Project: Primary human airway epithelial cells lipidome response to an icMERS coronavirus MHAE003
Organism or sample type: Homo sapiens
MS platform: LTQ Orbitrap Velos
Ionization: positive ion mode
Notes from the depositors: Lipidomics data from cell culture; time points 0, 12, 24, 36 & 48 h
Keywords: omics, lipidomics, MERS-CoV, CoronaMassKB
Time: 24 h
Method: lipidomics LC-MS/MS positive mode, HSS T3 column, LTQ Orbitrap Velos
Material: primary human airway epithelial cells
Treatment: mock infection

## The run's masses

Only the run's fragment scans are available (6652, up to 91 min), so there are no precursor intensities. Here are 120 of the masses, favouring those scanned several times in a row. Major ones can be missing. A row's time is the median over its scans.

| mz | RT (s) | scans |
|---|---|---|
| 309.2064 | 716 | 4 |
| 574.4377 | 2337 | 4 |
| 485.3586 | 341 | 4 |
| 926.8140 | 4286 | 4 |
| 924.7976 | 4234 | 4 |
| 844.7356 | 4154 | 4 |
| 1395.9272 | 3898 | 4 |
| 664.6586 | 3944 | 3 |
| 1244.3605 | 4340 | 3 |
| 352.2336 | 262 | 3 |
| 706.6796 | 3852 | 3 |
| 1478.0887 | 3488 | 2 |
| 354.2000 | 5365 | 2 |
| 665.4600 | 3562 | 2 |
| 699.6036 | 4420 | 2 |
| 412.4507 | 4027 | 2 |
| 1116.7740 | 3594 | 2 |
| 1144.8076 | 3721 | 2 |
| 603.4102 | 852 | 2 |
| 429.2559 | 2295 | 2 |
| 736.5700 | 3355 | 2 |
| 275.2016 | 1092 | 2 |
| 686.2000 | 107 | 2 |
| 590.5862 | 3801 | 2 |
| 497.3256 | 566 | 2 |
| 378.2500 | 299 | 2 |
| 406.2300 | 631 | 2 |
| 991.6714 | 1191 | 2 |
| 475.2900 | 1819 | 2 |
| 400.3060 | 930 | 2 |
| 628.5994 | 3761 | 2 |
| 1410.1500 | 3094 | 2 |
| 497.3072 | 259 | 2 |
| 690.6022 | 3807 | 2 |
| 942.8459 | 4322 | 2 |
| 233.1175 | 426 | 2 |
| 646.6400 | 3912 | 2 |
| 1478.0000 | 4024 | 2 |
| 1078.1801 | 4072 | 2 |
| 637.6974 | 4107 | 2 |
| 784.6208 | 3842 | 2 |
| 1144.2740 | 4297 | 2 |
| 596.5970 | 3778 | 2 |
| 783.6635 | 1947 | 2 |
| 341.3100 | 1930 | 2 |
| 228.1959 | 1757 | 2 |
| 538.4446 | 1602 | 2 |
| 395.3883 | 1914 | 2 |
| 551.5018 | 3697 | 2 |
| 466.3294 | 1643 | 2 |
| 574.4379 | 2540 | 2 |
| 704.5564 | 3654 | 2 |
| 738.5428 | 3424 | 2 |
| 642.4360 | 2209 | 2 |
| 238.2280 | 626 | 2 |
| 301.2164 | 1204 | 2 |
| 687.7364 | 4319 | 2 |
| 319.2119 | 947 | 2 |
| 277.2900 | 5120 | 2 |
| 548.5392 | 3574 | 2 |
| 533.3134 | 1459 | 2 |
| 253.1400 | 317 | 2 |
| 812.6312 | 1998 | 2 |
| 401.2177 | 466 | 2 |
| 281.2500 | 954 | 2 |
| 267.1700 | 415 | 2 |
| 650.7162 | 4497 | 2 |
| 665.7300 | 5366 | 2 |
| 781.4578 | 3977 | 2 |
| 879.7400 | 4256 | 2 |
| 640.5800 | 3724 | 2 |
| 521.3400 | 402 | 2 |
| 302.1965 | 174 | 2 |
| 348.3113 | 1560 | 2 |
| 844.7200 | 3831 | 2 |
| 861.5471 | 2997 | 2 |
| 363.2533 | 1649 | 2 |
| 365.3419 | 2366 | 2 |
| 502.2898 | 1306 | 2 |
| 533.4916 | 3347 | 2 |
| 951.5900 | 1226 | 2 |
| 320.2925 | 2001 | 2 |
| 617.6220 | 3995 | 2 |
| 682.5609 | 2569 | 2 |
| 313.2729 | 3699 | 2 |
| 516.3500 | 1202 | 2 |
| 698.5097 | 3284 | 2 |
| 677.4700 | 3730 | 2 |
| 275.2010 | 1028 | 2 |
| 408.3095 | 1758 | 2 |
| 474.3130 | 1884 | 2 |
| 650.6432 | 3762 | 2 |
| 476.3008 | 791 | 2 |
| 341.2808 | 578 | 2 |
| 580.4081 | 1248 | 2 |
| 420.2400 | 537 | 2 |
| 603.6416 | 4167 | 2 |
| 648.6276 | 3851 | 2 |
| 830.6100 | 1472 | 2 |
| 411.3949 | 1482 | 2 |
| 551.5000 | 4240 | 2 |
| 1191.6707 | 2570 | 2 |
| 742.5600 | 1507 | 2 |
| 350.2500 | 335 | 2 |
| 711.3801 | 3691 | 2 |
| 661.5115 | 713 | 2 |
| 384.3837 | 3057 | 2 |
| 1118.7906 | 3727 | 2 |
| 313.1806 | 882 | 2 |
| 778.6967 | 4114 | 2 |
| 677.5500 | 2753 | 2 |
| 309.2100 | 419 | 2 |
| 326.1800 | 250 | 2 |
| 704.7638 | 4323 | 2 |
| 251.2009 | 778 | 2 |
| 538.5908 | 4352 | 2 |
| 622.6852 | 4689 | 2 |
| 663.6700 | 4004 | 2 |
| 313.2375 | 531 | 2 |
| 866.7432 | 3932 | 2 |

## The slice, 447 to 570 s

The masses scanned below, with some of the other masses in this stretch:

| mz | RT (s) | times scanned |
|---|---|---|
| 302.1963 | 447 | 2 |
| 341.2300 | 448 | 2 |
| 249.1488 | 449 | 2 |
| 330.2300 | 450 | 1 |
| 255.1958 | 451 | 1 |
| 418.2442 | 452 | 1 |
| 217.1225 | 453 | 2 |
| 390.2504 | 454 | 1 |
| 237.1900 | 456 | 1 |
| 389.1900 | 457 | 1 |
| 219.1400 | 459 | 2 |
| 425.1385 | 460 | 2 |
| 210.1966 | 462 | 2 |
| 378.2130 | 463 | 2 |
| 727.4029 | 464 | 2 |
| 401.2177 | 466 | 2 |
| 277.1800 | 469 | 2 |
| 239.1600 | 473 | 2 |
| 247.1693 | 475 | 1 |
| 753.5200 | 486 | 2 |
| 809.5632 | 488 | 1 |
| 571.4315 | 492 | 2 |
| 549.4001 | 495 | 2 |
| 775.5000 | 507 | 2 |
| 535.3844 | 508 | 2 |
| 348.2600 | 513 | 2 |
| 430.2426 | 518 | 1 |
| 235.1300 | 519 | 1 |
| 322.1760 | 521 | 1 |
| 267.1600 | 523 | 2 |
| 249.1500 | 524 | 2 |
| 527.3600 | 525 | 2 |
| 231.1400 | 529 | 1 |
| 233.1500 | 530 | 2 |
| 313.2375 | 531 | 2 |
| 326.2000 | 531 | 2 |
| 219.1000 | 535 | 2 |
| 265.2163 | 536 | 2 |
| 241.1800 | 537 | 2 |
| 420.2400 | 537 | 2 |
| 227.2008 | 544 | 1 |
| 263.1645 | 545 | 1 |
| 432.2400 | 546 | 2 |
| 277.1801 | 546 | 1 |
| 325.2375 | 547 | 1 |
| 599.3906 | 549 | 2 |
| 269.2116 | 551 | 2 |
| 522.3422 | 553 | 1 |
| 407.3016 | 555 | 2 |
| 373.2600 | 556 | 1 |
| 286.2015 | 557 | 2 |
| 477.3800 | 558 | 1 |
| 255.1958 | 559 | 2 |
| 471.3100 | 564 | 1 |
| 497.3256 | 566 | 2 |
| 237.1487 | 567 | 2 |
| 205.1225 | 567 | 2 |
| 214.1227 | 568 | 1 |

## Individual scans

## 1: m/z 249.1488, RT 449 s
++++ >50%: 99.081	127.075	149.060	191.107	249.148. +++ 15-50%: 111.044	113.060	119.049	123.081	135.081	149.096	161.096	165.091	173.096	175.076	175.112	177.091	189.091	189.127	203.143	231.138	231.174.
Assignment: Ion formula C15H21O3+; adduct and structure open. Confidence 0.99.
Peak assignments: 249.148 = C15H21O3+ (precursor) | 231.138 = C15H19O2+ (loss of H2O) | 203.143 = C14H19O+ (loss of CH2O2) | 191.107 = C12H15O2+ (loss of C3H6O) | 189.127 = C13H17O+ (loss of C2H4O2) | 189.091 = C12H13O2+ (loss of C3H8O) | 177.091 = C11H13O2+ (loss of C4H8O) | 175.112 = C12H15O+ (loss of C3H6O2) | 175.076 = C11H11O2+ (loss of C4H10O) | 173.096 = C12H13O+ (loss of C3H8O2) | 165.091 = C10H13O2+ (loss of C5H8O) | 161.096 = C11H13O+ (loss of C4H8O2) | 149.096 = C10H13O+ (loss of C5H8O2) | 149.060 = C9H9O2+ (loss of C6H12O) | 135.081 = C9H11O+ (loss of C6H10O2) | 127.075 = C7H11O2+ (loss of C8H10O) | 123.081 = C8H11O+ (loss of C7H10O2) | 119.049 = C8H7O+ (loss of C7H14O2) | 113.060 = C6H9O2+ (loss of C9H12O) | 111.044 = C6H7O2+ (loss of C9H14O) | 99.081 = C6H11O+ (loss of C9H10O2)

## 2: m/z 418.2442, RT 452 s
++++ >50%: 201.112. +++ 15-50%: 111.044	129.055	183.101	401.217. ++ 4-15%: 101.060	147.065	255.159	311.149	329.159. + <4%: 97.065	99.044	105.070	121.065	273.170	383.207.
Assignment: Ion formula C20H36NO8+; adduct and structure open. Confidence 1.00.
Peak assignments: 401.217 = C20H33O8+ (loss of NH3) | 329.159 = C16H25O7+ (loss of C4H11NO) | 255.159 = C14H23O4+ (loss of C6H13NO4) | 201.112 = C10H17O4+ | 183.101 = C10H15O3+ | 147.065 = C6H11O4+ | 129.055 = C6H9O3+ | 111.044 = C6H7O2+ | 101.060 = C5H9O2+

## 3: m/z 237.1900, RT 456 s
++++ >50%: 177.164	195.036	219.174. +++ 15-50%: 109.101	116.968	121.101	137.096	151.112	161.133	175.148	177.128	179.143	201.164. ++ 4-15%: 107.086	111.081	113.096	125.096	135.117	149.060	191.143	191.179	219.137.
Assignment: No confident formula. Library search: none.

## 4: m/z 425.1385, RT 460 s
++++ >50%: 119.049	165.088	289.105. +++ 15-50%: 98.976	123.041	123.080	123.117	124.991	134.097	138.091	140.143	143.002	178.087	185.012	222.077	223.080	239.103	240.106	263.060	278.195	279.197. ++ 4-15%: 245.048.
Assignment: Small ions: 140.143 C9H18N+, 134.097 C9H12N+, 123.117 C9H15+. No confident formula. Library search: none.

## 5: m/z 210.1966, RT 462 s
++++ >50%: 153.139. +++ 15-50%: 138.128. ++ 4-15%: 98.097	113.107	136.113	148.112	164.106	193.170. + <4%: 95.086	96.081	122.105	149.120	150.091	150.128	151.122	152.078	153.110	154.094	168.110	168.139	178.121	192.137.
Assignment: Likely formula C12H23N3 ([M+H]+, ion C12H24N3+). Confidence 0.84.
Peak assignments: 193.170 = C12H21N2+ (loss of NH3) | 153.139 = C9H17N2+ (loss of C3H7N) | 138.128 = C9H16N+ (loss of C3H8N2) | 136.113 = C9H14N+ (loss of C3H10N2) | 113.107 = C6H13N2+ (loss of C6H11N) | 98.097 = C6H12N+ (loss of C6H12N2)

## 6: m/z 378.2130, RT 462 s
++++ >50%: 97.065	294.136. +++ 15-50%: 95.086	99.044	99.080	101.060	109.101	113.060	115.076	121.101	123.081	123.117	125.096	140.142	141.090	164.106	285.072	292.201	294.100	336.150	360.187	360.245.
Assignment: Tentative composition C17H32NO8+. This spectrum alone may not be enough to confirm it. Confidence 0.67.
Peak assignments: 164.106 = C10H14NO+ | 141.090 = C8H13O2+ | 125.096 = C8H13O+ | 123.117 = C9H15+ | 123.081 = C8H11O+ | 121.101 = C9H13+ | 115.076 = C6H11O2+ | 113.060 = C6H9O2+ | 109.101 = C8H13+ | 101.060 = C5H9O2+ | 99.080 = C6H11O+ | 99.044 = C5H7O2+ | 97.065 = C6H9O+ | 95.086 = C7H11+

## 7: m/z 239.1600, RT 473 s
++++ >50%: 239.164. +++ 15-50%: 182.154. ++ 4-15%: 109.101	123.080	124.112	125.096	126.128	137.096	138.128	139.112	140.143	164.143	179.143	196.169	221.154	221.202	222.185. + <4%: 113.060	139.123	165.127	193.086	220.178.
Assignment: No confident formula. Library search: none.

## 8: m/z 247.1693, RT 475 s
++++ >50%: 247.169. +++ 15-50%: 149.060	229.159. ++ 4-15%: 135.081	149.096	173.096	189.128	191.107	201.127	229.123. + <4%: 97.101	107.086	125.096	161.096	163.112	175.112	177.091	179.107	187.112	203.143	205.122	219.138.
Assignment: Ion formula C16H23O2+; adduct and structure open. Confidence 1.00.
Peak assignments: 247.169 = C16H23O2+ (precursor) | 229.159 = C16H21O+ (loss of H2O) | 219.138 = C14H19O2+ (loss of C2H4) | 203.143 = C14H19O+ (loss of C2H4O) | 201.127 = C14H17O+ (loss of C2H6O) | 191.107 = C12H15O2+ (loss of C4H8) | 189.128 = C13H17O+ (loss of C3H6O) | 187.112 = C13H15O+ (loss of C3H8O) | 179.107 = C11H15O2+ (loss of C5H8) | 177.091 = C11H13O2+ (loss of C5H10) | 175.112 = C12H15O+ (loss of C4H8O) | 173.096 = C12H13O+ (loss of C4H10O) | 163.112 = C11H15O+ (loss of C5H8O) | 149.096 = C10H13O+ (loss of C6H10O) | 149.060 = C9H9O2+ (loss of C7H14) | 135.081 = C9H11O+ (loss of C7H12O) | 125.096 = C8H13O+ (loss of C8H10O) | 107.086 = C8H11+ (loss of C8H12O2) | 97.101 = C7H13+ (loss of C9H10O2)

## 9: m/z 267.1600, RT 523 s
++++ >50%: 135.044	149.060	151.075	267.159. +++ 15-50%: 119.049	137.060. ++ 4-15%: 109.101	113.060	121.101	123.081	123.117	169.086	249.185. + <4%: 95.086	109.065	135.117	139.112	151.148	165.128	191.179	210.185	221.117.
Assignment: Likely formula C15H22O4 ([M+H]+, ion C15H23O4+). Confidence 0.72.
Peak assignments: 267.159 = C15H23O4+ (precursor) | 169.086 = C9H13O3+ (loss of C6H10O) | 151.075 = C9H11O2+ (loss of C6H12O2) | 149.060 = C9H9O2+ (loss of C6H14O2) | 137.060 = C8H9O2+ (loss of C7H14O2) | 135.044 = C8H7O2+ (loss of C7H16O2) | 123.117 = C9H15+ (loss of C6H8O4) | 123.081 = C8H11O+ (loss of C7H12O3) | 121.101 = C9H13+ (loss of C6H10O4) | 119.049 = C8H7O+ (loss of C7H16O3) | 113.060 = C6H9O2+ (loss of C9H14O2) | 109.101 = C8H13+ (loss of C7H10O4)

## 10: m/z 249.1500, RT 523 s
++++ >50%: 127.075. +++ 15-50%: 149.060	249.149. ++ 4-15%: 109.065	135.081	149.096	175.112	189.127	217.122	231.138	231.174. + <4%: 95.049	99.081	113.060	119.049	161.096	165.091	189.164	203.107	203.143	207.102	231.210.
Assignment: Likely formula C15H20O3 ([M+H]+, ion C15H21O3+). Confidence 0.96.
Peak assignments: 249.149 = C15H21O3+ (precursor) | 231.138 = C15H19O2+ (loss of H2O) | 217.122 = C14H17O2+ (loss of CH4O) | 189.127 = C13H17O+ (loss of C2H4O2) | 175.112 = C12H15O+ (loss of C3H6O2) | 149.096 = C10H13O+ (loss of C5H8O2) | 149.060 = C9H9O2+ (loss of C6H12O) | 135.081 = C9H11O+ (loss of C6H10O2) | 127.075 = C7H11O2+ (loss of C8H10O) | 109.065 = C7H9O+ (loss of C8H12O2)

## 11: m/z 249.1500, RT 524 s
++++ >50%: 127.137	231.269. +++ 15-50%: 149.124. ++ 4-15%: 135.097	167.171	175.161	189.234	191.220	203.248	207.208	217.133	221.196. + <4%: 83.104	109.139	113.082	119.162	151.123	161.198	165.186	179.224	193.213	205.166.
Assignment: Ion formula C15H21O3+; adduct and structure open. This scan alone may not settle the call. Much of the strong signal is not assigned to this ion.

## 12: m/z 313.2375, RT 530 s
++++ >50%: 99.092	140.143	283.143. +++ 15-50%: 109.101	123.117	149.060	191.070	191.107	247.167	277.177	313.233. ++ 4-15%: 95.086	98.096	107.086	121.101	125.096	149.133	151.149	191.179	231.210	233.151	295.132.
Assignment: Small ions: 151.149 C11H19+, 149.133 C11H17+, 140.143 C9H18N+, 123.117 C9H15+, 121.101 C9H13+, 109.101 C8H13+, 107.086 C8H11+, 99.092 C5H11N2+, 98.096 C6H12N+, 95.086 C7H11+. No confident formula. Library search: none.

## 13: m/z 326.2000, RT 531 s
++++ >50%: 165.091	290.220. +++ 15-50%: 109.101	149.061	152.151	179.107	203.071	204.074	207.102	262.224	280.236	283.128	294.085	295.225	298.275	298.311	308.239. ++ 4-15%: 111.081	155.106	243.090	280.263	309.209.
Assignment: Small ions: 109.101 C8H13+. No confident formula. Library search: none.

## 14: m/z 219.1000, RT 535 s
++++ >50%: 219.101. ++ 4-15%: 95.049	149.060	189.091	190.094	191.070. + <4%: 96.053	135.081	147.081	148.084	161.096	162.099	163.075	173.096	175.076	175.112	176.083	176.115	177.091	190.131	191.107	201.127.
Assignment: Likely formula C13H14O3 ([M+H]+, ion C13H15O3+). Confidence 0.75.
Peak assignments: 219.101 = C13H15O3+ (precursor) | 191.107 = C12H15O2+ (loss of CO) | 191.070 = C11H11O3+ (loss of C2H4) | 189.091 = C12H13O2+ (loss of CH2O) | 177.091 = C11H13O2+ (loss of C2H2O) | 176.083 = C11H12O2+• | 175.112 = C12H15O+ (loss of CO2) | 175.076 = C11H11O2+ (loss of C2H4O) | 173.096 = C12H13O+ (loss of CH2O2) | 163.075 = C10H11O2+ (loss of C3H4O) | 161.096 = C11H13O+ (loss of C2H2O2) | 149.060 = C9H9O2+ (loss of C4H6O) | 147.081 = C10H11O+ (loss of C3H4O2) | 135.081 = C9H11O+ (loss of C4H4O2) | 95.049 = C6H7O+ (loss of C7H8O2)

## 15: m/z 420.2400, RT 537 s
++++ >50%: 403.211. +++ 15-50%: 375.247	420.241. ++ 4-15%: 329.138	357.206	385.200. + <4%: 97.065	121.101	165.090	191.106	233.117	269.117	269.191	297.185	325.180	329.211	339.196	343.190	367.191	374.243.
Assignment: Ranked ion formulas (unconfirmed): C23H34NO6+, score 0.15. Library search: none.

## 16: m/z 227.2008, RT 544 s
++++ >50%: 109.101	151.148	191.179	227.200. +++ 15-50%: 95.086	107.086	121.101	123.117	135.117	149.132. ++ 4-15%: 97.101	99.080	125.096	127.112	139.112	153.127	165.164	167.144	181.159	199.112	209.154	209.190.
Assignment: Ion formula C14H27O2+; adduct and structure open. Confidence 1.00.
Peak assignments: 227.200 = C14H27O2+ (precursor) | 209.190 = C14H25O+ (loss of H2O) | 191.179 = C14H23+ (loss of 2 H2O) | 181.159 = C12H21O+ (loss of C2H6O) | 165.164 = C12H21+ (loss of C2H6O2) | 153.127 = C10H17O+ (loss of C4H10O) | 151.148 = C11H19+ (loss of C3H8O2) | 149.132 = C11H17+ | 139.112 = C9H15O+ (loss of C5H12O) | 127.112 = C8H15O+ (loss of C6H12O) | 125.096 = C8H13O+ (loss of C6H14O) | 123.117 = C9H15+ (loss of C5H12O2) | 121.101 = C9H13+ | 109.101 = C8H13+ (loss of C6H14O2) | 107.086 = C8H11+ | 99.080 = C6H11O+ (loss of C8H16O) | 97.101 = C7H13+ (loss of C7H14O2) | 95.086 = C7H11+ (loss of C7H16O2)

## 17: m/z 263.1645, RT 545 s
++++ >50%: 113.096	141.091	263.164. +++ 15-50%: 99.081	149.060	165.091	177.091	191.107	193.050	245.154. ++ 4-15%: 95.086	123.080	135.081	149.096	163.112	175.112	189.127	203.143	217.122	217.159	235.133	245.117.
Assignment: Likely formula C16H22O3 ([M+H]+, ion C16H23O3+). Confidence 0.95.
Peak assignments: 263.164 = C16H23O3+ (precursor) | 245.154 = C16H21O2+ (loss of H2O) | 235.133 = C14H19O3+ (loss of C2H4) | 217.159 = C15H21O+ (loss of CH2O2) | 217.122 = C14H17O2+ (loss of C2H6O) | 203.143 = C14H19O+ (loss of C2H4O2) | 191.107 = C12H15O2+ (loss of C4H8O) | 189.127 = C13H17O+ (loss of C3H6O2) | 177.091 = C11H13O2+ (loss of C5H10O) | 175.112 = C12H15O+ (loss of C4H8O2) | 165.091 = C10H13O2+ (loss of C6H10O) | 163.112 = C11H15O+ (loss of C5H8O2) | 149.096 = C10H13O+ (loss of C6H10O2) | 149.060 = C9H9O2+ (loss of C7H14O) | 141.091 = C8H13O2+ (loss of C8H10O) | 135.081 = C9H11O+ (loss of C7H12O2) | 123.080 = C8H11O+ (loss of C8H12O2) | 113.096 = C7H13O+ (loss of C9H10O2) | 99.081 = C6H11O+ (loss of C10H12O2) | 95.086 = C7H11+ (loss of C9H12O3)

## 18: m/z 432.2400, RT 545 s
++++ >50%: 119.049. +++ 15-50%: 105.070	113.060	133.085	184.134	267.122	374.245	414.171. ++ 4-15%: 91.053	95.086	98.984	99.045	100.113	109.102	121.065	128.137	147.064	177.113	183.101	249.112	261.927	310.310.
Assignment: Tentative composition C24H34NO6+. This scan alone may not settle the call. Confidence 0.73.
Peak assignments: 374.245 = C23H34O4+• | 267.122 = C14H19O5+ (loss of C10H15NO) | 249.112 = C14H17O4+ (loss of C10H17NO2) | 184.134 = C10H18NO2+ | 183.101 = C10H15O3+ | 147.064 = C6H11O4+ | 121.065 = C8H9O+ | 119.049 = C8H7O+ | 113.060 = C6H9O2+ | 109.102 = C8H13+ | 105.070 = C8H9+ | 99.045 = C5H7O2+ | 95.086 = C7H11+

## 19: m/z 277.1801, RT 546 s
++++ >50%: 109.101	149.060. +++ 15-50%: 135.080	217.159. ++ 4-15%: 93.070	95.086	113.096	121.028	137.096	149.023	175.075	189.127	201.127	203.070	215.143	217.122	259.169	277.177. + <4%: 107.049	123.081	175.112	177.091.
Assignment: Likely formula C17H24O3 ([M+H]+, ion C17H25O3+). Confidence 0.96.
Peak assignments: 277.177 = C17H25O3+ (precursor) | 259.169 = C17H23O2+ (loss of H2O) | 217.159 = C15H21O+ (loss of C2H4O2) | 217.122 = C14H17O2+ (loss of C3H8O) | 215.143 = C15H19O+ (loss of C2H6O2) | 201.127 = C14H17O+ (loss of C3H8O2) | 189.127 = C13H17O+ (loss of C4H8O2) | 175.075 = C11H11O2+ (loss of C6H14O) | 149.060 = C9H9O2+ (loss of C8H16O) | 149.023 = C8H5O3+ (loss of C9H20) | 137.096 = C9H13O+ (loss of C8H12O2) | 135.080 = C9H11O+ (loss of C8H14O2) | 121.028 = C7H5O2+ (loss of C10H20O) | 113.096 = C7H13O+ (loss of C10H12O2) | 109.101 = C8H13+ (loss of C9H12O3) | 95.086 = C7H11+ (loss of C10H14O3) | 93.070 = C7H9+ (loss of C10H16O3)

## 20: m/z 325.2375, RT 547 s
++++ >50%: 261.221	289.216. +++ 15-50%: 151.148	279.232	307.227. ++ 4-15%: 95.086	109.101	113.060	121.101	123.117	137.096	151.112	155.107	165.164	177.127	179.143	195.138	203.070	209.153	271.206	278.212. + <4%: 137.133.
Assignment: Ion formula C19H33O4+; adduct and structure open. Confidence 0.99.
Peak assignments: 307.227 = C19H31O3+ (loss of H2O) | 289.216 = C19H29O2+ (loss of 2 H2O) | 279.232 = C18H31O2+ (loss of CH2O2) | 271.206 = C19H27O+ (loss of 3 H2O) | 261.221 = C18H29O+ (loss of CH2O2 + H2O) | 209.153 = C13H21O2+ (loss of C6H12O2) | 195.138 = C12H19O2+ (loss of C7H14O2) | 179.143 = C12H19O+ (loss of C7H14O3) | 177.127 = C12H17O+ (loss of C7H16O3) | 165.164 = C12H21+ (loss of C7H12O4) | 155.107 = C9H15O2+ (loss of C10H18O2) | 151.148 = C11H19+ (loss of C8H14O4) | 151.112 = C10H15O+ (loss of C9H18O3) | 137.096 = C9H13O+ (loss of C10H20O3) | 123.117 = C9H15+ | 121.101 = C9H13+ | 113.060 = C6H9O2+ | 109.101 = C8H13+ | 95.086 = C7H11+

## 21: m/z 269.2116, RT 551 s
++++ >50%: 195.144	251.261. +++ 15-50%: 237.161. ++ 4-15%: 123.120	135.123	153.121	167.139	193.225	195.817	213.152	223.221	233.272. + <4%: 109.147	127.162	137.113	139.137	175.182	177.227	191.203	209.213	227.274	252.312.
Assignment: Ion formula C16H29O3+; adduct and structure open. This scan alone may not settle the call. Much of the strong signal is not assigned to this ion.

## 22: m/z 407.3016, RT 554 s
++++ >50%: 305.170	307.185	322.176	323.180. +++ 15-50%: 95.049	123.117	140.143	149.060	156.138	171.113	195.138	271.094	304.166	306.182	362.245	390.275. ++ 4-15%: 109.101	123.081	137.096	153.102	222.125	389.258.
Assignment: Tentative composition C22H39N4O3+. This scan alone may not settle the call.

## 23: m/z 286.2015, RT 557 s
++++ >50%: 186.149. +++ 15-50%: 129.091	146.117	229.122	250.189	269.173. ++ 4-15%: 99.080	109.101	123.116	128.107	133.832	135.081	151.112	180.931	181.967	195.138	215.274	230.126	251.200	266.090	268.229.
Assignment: Tentative composition C15H28NO4+. Confidence 0.65.
Peak assignments: 269.173 = C15H25O4+ (loss of NH3) | 195.138 = C12H19O2+ (loss of C3H9NO2) | 186.149 = C10H20NO2+ (loss of C5H8O2) | 151.112 = C10H15O+ (loss of C5H13NO3) | 146.117 = C7H16NO2+ (loss of C8H12O2) | 135.081 = C9H11O+ | 129.091 = C7H13O2+ (loss of C8H15NO2) | 128.107 = C7H14NO+ (loss of C8H14O3) | 123.116 = C9H15+ (loss of C6H13NO4) | 109.101 = C8H13+ (loss of C7H15NO4) | 99.080 = C6H11O+ (loss of C9H17NO3)

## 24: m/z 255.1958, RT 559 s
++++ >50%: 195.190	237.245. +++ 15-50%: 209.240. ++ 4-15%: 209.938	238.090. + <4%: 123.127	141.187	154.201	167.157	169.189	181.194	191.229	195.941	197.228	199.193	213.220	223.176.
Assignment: Ion formula C15H27O3+; adduct and structure open. This scan alone may not settle the call. Much of the strong signal is not assigned to this ion.

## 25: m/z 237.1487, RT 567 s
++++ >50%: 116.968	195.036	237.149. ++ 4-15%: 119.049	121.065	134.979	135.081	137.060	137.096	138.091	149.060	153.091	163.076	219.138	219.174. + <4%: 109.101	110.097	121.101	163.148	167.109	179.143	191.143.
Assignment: Likely formula C14H20O3 ([M+H]+, ion C14H21O3+). Much of the strong signal is not assigned to this ion.

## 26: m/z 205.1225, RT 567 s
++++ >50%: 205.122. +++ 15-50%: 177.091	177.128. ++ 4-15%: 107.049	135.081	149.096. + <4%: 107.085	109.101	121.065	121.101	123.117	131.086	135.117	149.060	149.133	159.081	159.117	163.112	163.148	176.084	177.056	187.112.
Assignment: Ion formula C13H17O2+; adduct and structure open. Confidence 0.99.
Peak assignments: 205.122 = C13H17O2+ (precursor) | 187.112 = C13H15O+ (loss of H2O) | 177.128 = C12H17O+ (loss of CO) | 177.091 = C11H13O2+ (loss of C2H4) | 163.112 = C11H15O+ (loss of C2H2O) | 159.081 = C11H11O+ (loss of C2H6O) | 149.133 = C11H17+ (loss of C2O2) | 149.096 = C10H13O+ (loss of C3H4O) | 149.060 = C9H9O2+ (loss of C4H8) | 135.117 = C10H15+ (loss of C3H2O2) | 135.081 = C9H11O+ (loss of C4H6O) | 121.101 = C9H13+ (loss of C4H4O2) | 107.049 = C7H7O+ (loss of C6H10O)

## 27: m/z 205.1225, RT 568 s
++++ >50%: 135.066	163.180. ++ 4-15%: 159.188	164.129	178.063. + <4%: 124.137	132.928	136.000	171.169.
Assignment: Ion formula C13H17O2+; adduct and structure open. This scan alone may not settle the call. Much of the strong signal is not assigned to this ion.

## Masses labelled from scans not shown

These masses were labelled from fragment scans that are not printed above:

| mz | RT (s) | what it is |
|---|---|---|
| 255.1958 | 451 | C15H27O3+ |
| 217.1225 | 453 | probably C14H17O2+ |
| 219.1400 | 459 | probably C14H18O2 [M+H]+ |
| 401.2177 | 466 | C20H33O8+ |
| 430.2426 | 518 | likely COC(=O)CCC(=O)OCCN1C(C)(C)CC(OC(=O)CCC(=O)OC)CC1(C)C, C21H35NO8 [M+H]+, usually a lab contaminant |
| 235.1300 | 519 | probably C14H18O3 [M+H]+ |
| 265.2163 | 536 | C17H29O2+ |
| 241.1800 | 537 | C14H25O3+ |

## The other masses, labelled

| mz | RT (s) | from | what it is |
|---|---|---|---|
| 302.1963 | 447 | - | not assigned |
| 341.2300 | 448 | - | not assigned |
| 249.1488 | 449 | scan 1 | C15H21O3+ |
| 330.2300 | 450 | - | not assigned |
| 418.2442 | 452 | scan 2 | C20H36NO8+ |
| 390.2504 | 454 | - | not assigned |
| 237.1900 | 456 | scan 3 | not assigned |
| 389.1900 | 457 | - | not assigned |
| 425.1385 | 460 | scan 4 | not assigned |
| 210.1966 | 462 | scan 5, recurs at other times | probably C12H23N3 [M+H]+ (perhaps background, or a peak's tail) |
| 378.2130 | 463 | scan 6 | tentatively C17H32NO8+ |
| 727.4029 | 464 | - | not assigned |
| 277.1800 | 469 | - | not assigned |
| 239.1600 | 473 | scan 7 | not assigned |
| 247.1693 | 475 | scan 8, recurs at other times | C16H23O2+ (perhaps background, or a peak's tail) |
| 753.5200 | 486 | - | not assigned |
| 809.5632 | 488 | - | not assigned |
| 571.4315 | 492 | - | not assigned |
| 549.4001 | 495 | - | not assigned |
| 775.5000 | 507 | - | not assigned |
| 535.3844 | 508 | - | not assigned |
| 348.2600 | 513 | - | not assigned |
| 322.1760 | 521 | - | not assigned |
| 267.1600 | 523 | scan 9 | probably C15H22O4 [M+H]+ |
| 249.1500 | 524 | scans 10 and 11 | probably C15H20O3 [M+H]+ |
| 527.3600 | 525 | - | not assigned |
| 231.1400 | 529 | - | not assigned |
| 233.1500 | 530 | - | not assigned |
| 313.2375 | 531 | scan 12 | not assigned |
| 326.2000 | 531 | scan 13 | not assigned |
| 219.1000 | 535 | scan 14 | probably C13H14O3 [M+H]+ |
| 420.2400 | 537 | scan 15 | not assigned |
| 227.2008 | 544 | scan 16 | C14H27O2+ |
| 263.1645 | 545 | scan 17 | probably C16H22O3 [M+H]+ |
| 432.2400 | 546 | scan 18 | tentatively C24H34NO6+ |
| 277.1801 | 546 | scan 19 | probably C17H24O3 [M+H]+ |
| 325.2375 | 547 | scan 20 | C19H33O4+ |
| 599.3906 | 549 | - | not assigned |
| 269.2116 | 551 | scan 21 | probably C16H29O3+ (the spectrum may be mixed) |
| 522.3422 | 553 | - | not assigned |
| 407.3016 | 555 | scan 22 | tentatively C22H39N4O3+ |
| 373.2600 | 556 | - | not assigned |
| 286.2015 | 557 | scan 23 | tentatively C15H28NO4+ |
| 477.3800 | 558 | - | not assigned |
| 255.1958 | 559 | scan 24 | probably C15H27O3+ (the spectrum may be mixed) |
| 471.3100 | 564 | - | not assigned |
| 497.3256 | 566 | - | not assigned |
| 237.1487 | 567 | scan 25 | probably C14H20O3 [M+H]+ (the spectrum may be mixed) |
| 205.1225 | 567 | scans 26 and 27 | C13H17O2+ |
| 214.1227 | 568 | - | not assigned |